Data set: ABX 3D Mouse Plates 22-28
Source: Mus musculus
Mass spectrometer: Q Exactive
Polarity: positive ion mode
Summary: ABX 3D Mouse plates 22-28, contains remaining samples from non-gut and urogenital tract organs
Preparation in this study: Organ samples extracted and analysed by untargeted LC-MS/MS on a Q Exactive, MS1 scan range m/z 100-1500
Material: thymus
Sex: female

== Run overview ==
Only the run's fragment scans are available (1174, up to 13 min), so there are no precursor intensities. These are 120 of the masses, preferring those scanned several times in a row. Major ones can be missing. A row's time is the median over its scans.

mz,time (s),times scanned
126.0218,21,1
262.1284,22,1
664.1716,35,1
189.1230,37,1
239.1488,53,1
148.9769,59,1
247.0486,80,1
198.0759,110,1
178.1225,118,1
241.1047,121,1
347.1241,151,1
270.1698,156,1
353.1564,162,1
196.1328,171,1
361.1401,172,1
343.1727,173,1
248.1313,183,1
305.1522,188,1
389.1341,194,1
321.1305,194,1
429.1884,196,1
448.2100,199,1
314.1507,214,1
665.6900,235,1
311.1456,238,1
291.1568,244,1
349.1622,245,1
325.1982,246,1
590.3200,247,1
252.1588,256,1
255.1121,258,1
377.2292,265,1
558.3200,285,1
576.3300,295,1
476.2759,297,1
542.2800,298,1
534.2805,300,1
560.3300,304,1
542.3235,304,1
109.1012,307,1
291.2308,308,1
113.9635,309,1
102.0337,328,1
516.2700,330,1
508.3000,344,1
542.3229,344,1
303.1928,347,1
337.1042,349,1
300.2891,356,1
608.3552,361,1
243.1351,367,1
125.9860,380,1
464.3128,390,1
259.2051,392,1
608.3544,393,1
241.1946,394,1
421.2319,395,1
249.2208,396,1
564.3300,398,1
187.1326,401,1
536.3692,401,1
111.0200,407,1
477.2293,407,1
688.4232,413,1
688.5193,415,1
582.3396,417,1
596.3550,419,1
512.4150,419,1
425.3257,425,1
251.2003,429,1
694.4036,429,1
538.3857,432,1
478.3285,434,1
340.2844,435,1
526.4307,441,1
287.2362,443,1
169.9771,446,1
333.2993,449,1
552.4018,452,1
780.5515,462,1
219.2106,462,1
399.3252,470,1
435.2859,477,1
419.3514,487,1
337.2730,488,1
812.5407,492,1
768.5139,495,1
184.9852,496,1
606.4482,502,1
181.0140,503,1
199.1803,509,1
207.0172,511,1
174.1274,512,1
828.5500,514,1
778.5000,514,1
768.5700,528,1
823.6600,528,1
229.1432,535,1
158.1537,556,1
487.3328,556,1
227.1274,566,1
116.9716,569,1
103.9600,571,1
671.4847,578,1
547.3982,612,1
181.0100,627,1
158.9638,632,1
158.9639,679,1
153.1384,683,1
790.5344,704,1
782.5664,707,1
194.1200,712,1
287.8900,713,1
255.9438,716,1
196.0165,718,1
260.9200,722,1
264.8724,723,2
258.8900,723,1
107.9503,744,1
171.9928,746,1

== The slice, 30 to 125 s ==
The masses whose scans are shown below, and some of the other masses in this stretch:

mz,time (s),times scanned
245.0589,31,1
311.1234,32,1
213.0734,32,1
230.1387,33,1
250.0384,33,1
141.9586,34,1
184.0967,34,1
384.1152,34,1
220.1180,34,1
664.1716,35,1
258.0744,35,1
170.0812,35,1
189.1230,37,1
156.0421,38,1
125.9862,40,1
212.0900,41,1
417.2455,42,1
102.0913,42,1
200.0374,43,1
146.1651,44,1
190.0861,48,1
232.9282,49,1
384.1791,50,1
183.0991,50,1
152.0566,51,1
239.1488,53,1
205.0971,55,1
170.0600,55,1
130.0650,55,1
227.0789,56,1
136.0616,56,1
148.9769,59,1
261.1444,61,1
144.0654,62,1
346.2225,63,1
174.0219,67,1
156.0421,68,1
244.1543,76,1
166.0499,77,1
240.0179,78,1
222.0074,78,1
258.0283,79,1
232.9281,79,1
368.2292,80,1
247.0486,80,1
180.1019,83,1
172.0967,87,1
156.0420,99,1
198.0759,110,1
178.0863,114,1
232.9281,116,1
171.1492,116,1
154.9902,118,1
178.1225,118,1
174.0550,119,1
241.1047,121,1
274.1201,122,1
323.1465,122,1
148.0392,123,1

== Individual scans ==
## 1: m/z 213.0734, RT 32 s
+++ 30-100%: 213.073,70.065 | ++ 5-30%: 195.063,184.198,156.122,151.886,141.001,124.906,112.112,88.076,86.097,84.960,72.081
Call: Mass differences fit H2O to 195.063. By mass alone: 70.065 C4H8N+.

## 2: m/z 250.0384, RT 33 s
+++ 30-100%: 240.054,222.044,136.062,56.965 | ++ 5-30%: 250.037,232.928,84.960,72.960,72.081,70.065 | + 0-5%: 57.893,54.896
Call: Mass differences fit CO to 222.044. By mass alone: 136.062 C5H6N5+, 72.081 C4H10N+, 70.065 C4H8N+.

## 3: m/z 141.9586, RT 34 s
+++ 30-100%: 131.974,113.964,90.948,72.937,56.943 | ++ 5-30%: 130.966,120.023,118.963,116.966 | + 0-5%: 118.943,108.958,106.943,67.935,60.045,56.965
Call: Reads as inorganic or metal-containing ion.

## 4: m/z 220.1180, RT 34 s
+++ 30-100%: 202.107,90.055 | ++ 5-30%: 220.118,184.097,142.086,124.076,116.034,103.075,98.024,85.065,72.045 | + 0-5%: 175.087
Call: Level 2: pantothenic acid | C9H17NO5 | [M+H]+ | CC(C)(CO)C(O)C(=O)NCCC(=O)O. Class: Organic oxygen compounds > Organooxygen compounds.
Annotated peaks: 72.045 C3H6NO+; 85.065 C5H9O+; 90.055 C3H8NO2+; 98.024 C4H4NO2+; 103.075 C5H11O2+ (piece *C(O)C(C)(C)CO); 116.034 C4H6NO3+ (piece *C(=O)NCCC(=O)O); 124.076 C7H10NO+; 142.086 C7H12NO2+ (loss of C2H6O3); 184.097 C9H14NO3+ (loss of 2 H2O); 202.107 C9H16NO4+ (loss of H2O); 220.118 precursor

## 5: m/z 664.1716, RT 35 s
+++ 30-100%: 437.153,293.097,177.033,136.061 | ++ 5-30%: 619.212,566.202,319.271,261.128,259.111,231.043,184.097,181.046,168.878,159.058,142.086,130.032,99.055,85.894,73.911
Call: By mass alone: 136.061 C5H6N5+, 99.055 C4H7N2O+.

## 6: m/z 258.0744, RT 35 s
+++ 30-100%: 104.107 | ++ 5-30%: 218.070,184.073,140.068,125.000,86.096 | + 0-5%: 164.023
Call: Elutes with scan 4, and together they fit one molecule, C9H17NO5, as [M+H]+ there and [M+K]+ here. Going by this scan only: By mass alone: 104.107 C5H14NO+, 86.096 C5H12N+.

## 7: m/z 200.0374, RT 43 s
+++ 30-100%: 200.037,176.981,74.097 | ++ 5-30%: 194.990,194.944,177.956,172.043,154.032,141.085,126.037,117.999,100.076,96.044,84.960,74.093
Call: Mass differences fit CO to 172.043, CH2O2 to 154.032, C2H2O3 to 126.037. By mass alone: 96.044 C5H6NO+.

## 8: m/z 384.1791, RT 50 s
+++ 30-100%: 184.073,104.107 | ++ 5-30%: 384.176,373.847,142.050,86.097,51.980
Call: Tentatively the lipid LPC 7:1;O (C15H30NO8P, [M+H]+).
Annotated peaks: 86.097 C5H12N+; 104.107 C5H14NO+; 142.050 C6H8NO3+; 184.073 C5H15NO4P+; 384.176 precursor

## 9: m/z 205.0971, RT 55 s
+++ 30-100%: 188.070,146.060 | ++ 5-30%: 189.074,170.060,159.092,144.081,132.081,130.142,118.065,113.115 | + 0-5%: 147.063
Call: C11H12N2O2, seen as [M+H]+. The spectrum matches Tryptophan, NC(Cc1c[nH]c2ccccc12)C(=O)O (MSI level 2). Alternative with the same formula: O=C(O)CNCc1c[nH]c2ccccc12.
Annotated peaks: 118.065 C8H8N+ (loss of C3H5NO2); 132.081 C9H10N+ (loss of C2H3NO2); 144.081 C10H10N+ (loss of CH3NO2); 146.060 C9H8NO+ (loss of C2H5NO); 159.092 C10H11N2+ (loss of CH2O2); 170.060 C11H8NO+ (loss of H2O + NH3); 188.070 C11H10NO2+ (loss of NH3)

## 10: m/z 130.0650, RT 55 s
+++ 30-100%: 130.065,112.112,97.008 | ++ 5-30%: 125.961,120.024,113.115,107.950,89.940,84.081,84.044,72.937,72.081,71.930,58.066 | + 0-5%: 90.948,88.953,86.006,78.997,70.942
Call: Tentative composition C9H8N+. A better scan would help confirm this. Much of the strong signal is not assigned to this ion.

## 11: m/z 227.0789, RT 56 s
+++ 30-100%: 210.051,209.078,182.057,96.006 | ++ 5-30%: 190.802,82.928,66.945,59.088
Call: Comes out with scan 9, and together they fit one molecule, C11H12N2O2, as [M+H]+ there and [M+Na]+ here. Tentatively Tryptophan, NC(Cc1c[nH]c2ccccc12)C(=O)O or a related isomer (C11H12N2O2, [M+Na]+).

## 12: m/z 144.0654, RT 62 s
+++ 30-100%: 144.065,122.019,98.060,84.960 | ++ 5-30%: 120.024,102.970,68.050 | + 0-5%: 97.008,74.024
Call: Tentative composition C6H10NO3+. Possibly formed in the source.

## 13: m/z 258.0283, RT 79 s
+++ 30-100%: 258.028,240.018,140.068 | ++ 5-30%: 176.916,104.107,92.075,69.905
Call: Mass differences fit H2O to 240.018.

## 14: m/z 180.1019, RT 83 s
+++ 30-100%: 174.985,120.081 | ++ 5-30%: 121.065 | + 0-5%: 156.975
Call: Tentatively Methyl l-phenylalaninate, COC(=O)C(N)Cc1ccccc1 (C10H13NO2, [M+H]+).
Ranked candidates for C10H13NO2 [M+H]+: Methyl l-phenylalaninate, COC(=O)C(N)Cc1ccccc1 (51%); other (49%)
Annotated peaks: 120.081 C8H10N+ (loss of C2H4O2); 121.065 C8H9O+ (loss of C2H5NO)

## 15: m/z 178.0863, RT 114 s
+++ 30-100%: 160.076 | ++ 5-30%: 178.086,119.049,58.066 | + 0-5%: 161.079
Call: [M+H]+ of C10H11NO2, probably 5-Hydroxytryptophol, OCCc1c[nH]c2ccc(O)cc12.
Ranked candidates for C10H11NO2 [M+H]+: 5-Hydroxytryptophol, OCCc1c[nH]c2ccc(O)cc12 (74%); other (26%)
Annotated peaks: 58.066 C3H8N+; 119.049 C8H7O+ (loss of C2H5NO); 160.076 C10H10NO+ (loss of H2O); 178.086 precursor

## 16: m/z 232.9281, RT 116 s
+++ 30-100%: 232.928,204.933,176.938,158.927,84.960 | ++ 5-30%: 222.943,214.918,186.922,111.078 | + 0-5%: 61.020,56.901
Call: Reads as inorganic or metal-containing ion.

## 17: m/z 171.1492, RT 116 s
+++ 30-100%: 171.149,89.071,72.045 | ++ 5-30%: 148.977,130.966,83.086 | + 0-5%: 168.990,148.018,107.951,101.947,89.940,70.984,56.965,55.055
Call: C9H19N2O+; most likely C9H18N2O as [M+H]+. No structure assigned.
Ranked candidates for C9H18N2O [M+H]+: 3-Cyclohexyl-1,1-dimethylurea, CN(C)C(=O)NC1CCCCC1 (14%); other (86%)
Annotated peaks: 55.055 C4H7+; 72.045 C3H6NO+ (loss of C6H13N); 83.086 C6H11+ (loss of C3H8N2O); 89.071 C3H9N2O+ (loss of C6H10); 171.149 precursor

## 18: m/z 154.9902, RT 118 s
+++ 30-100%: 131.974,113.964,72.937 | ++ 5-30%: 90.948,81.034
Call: Reads as inorganic or metal-containing ion.

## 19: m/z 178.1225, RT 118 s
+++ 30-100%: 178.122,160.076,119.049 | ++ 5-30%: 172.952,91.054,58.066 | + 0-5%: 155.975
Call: Ion formula C11H16NO+; adduct and structure open. A better scan would help confirm this.

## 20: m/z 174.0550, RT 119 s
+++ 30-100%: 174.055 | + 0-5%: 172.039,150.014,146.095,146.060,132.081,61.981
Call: C10H8NO2+; most likely C10H7NO2 as [M+H]+. No structure assigned.

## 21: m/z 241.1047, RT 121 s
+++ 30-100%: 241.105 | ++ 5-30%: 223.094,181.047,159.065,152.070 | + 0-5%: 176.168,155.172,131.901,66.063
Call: Tentative composition C10H18NaO5+. A better scan would help confirm this.
Annotated peaks: 159.065 C7H11O4+ (loss of C3H7NaO); 181.047 C7H10NaO4+ (loss of C3H8O); 223.094 C10H16NaO4+ (loss of H2O); 241.105 precursor

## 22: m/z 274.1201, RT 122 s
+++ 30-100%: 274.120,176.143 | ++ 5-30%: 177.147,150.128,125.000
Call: Mass differences fit H3PO4 to 176.143. By mass alone: 150.128 C10H16N+. Tentative formulas, best first: C12H21NO4P+ 0.47.

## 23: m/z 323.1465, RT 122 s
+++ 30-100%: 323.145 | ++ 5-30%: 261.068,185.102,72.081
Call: Tentative composition C15H24NaO6+. A better scan would help confirm this.

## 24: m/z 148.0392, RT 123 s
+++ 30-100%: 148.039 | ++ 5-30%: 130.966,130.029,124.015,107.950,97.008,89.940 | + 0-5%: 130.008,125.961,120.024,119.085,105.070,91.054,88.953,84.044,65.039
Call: C8H6NO2+; most likely C8H5NO2 as [M+H]+. No structure assigned.

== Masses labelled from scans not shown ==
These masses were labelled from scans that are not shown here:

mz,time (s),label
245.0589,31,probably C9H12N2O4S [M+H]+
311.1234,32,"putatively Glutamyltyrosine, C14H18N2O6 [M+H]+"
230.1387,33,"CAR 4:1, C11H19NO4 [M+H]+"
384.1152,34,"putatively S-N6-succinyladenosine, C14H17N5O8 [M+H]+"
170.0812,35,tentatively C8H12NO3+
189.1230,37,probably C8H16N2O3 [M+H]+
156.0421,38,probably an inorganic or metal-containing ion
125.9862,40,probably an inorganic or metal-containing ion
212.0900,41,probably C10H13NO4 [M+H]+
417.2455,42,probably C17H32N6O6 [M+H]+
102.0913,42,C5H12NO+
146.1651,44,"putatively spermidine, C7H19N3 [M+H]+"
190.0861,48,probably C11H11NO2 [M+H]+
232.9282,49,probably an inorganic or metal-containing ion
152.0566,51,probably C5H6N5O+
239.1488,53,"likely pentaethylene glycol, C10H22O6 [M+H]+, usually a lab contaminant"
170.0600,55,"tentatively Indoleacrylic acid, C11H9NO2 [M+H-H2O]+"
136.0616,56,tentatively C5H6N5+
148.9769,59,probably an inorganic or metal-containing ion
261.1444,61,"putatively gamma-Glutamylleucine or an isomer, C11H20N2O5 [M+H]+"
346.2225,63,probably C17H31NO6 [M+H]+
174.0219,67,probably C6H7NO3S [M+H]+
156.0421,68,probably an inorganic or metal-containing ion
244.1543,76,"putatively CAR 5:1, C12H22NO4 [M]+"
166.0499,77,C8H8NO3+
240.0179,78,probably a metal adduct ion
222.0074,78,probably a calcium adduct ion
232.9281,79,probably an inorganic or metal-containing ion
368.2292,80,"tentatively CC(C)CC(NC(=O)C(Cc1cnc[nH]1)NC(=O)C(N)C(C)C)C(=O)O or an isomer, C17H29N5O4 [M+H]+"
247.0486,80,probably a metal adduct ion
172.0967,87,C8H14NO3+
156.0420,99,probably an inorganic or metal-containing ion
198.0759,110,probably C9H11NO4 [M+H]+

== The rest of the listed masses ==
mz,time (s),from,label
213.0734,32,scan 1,unknown
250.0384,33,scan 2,unknown
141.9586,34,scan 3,probably an inorganic or metal-containing ion
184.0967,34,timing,probably [M+H-2H2O]+ of the molecule that gives 220.1180 (putatively pantothenic acid)
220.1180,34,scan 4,"putatively pantothenic acid, C9H17NO5 [M+H]+"
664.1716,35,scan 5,unknown
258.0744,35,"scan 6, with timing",probably [M+K]+ of the molecule that gives 220.1180 (putatively pantothenic acid)
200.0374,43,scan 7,unknown
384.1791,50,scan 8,"tentatively LPC 7:1;O, C15H30NO8P [M+H]+"
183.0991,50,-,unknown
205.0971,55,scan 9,"putatively Tryptophan or an isomer, C11H12N2O2 [M+H]+"
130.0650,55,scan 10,tentatively C9H8N+ (the spectrum may be mixed)
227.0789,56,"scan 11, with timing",probably [M+Na]+ of the molecule that gives 205.0971 (putatively Tryptophan or an isomer)
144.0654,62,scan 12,tentatively C6H10NO3+
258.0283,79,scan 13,unknown
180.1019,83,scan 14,"tentatively Methyl l-phenylalaninate, C10H13NO2 [M+H]+"
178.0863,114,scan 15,"likely 5-Hydroxytryptophol, C10H11NO2 [M+H]+"
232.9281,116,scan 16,probably an inorganic or metal-containing ion
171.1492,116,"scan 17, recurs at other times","probably C9H18N2O [M+H]+ (perhaps background, or a peak's tail)"
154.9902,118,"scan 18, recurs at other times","probably an inorganic or metal-containing ion (perhaps background, or a peak's tail)"
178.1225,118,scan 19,probably C11H16NO+
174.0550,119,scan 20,probably C10H7NO2 [M+H]+
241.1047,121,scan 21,tentatively C10H18NaO5+
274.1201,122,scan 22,unknown
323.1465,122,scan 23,tentatively C15H24NaO6+
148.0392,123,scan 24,probably C8H5NO2 [M+H]+

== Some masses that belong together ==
- At 34 s, 3 masses probably come from one molecule, putatively pantothenic acid (C9H17NO5): 220.1180 [M+H]+, 258.0744 [M+K]+ and 184.0967 [M+H-2H2O]+.
- At 55 s, 2 masses probably come from one molecule, putatively Tryptophan or an isomer (C11H12N2O2): 205.0971 [M+H]+ and 227.0789 [M+Na]+.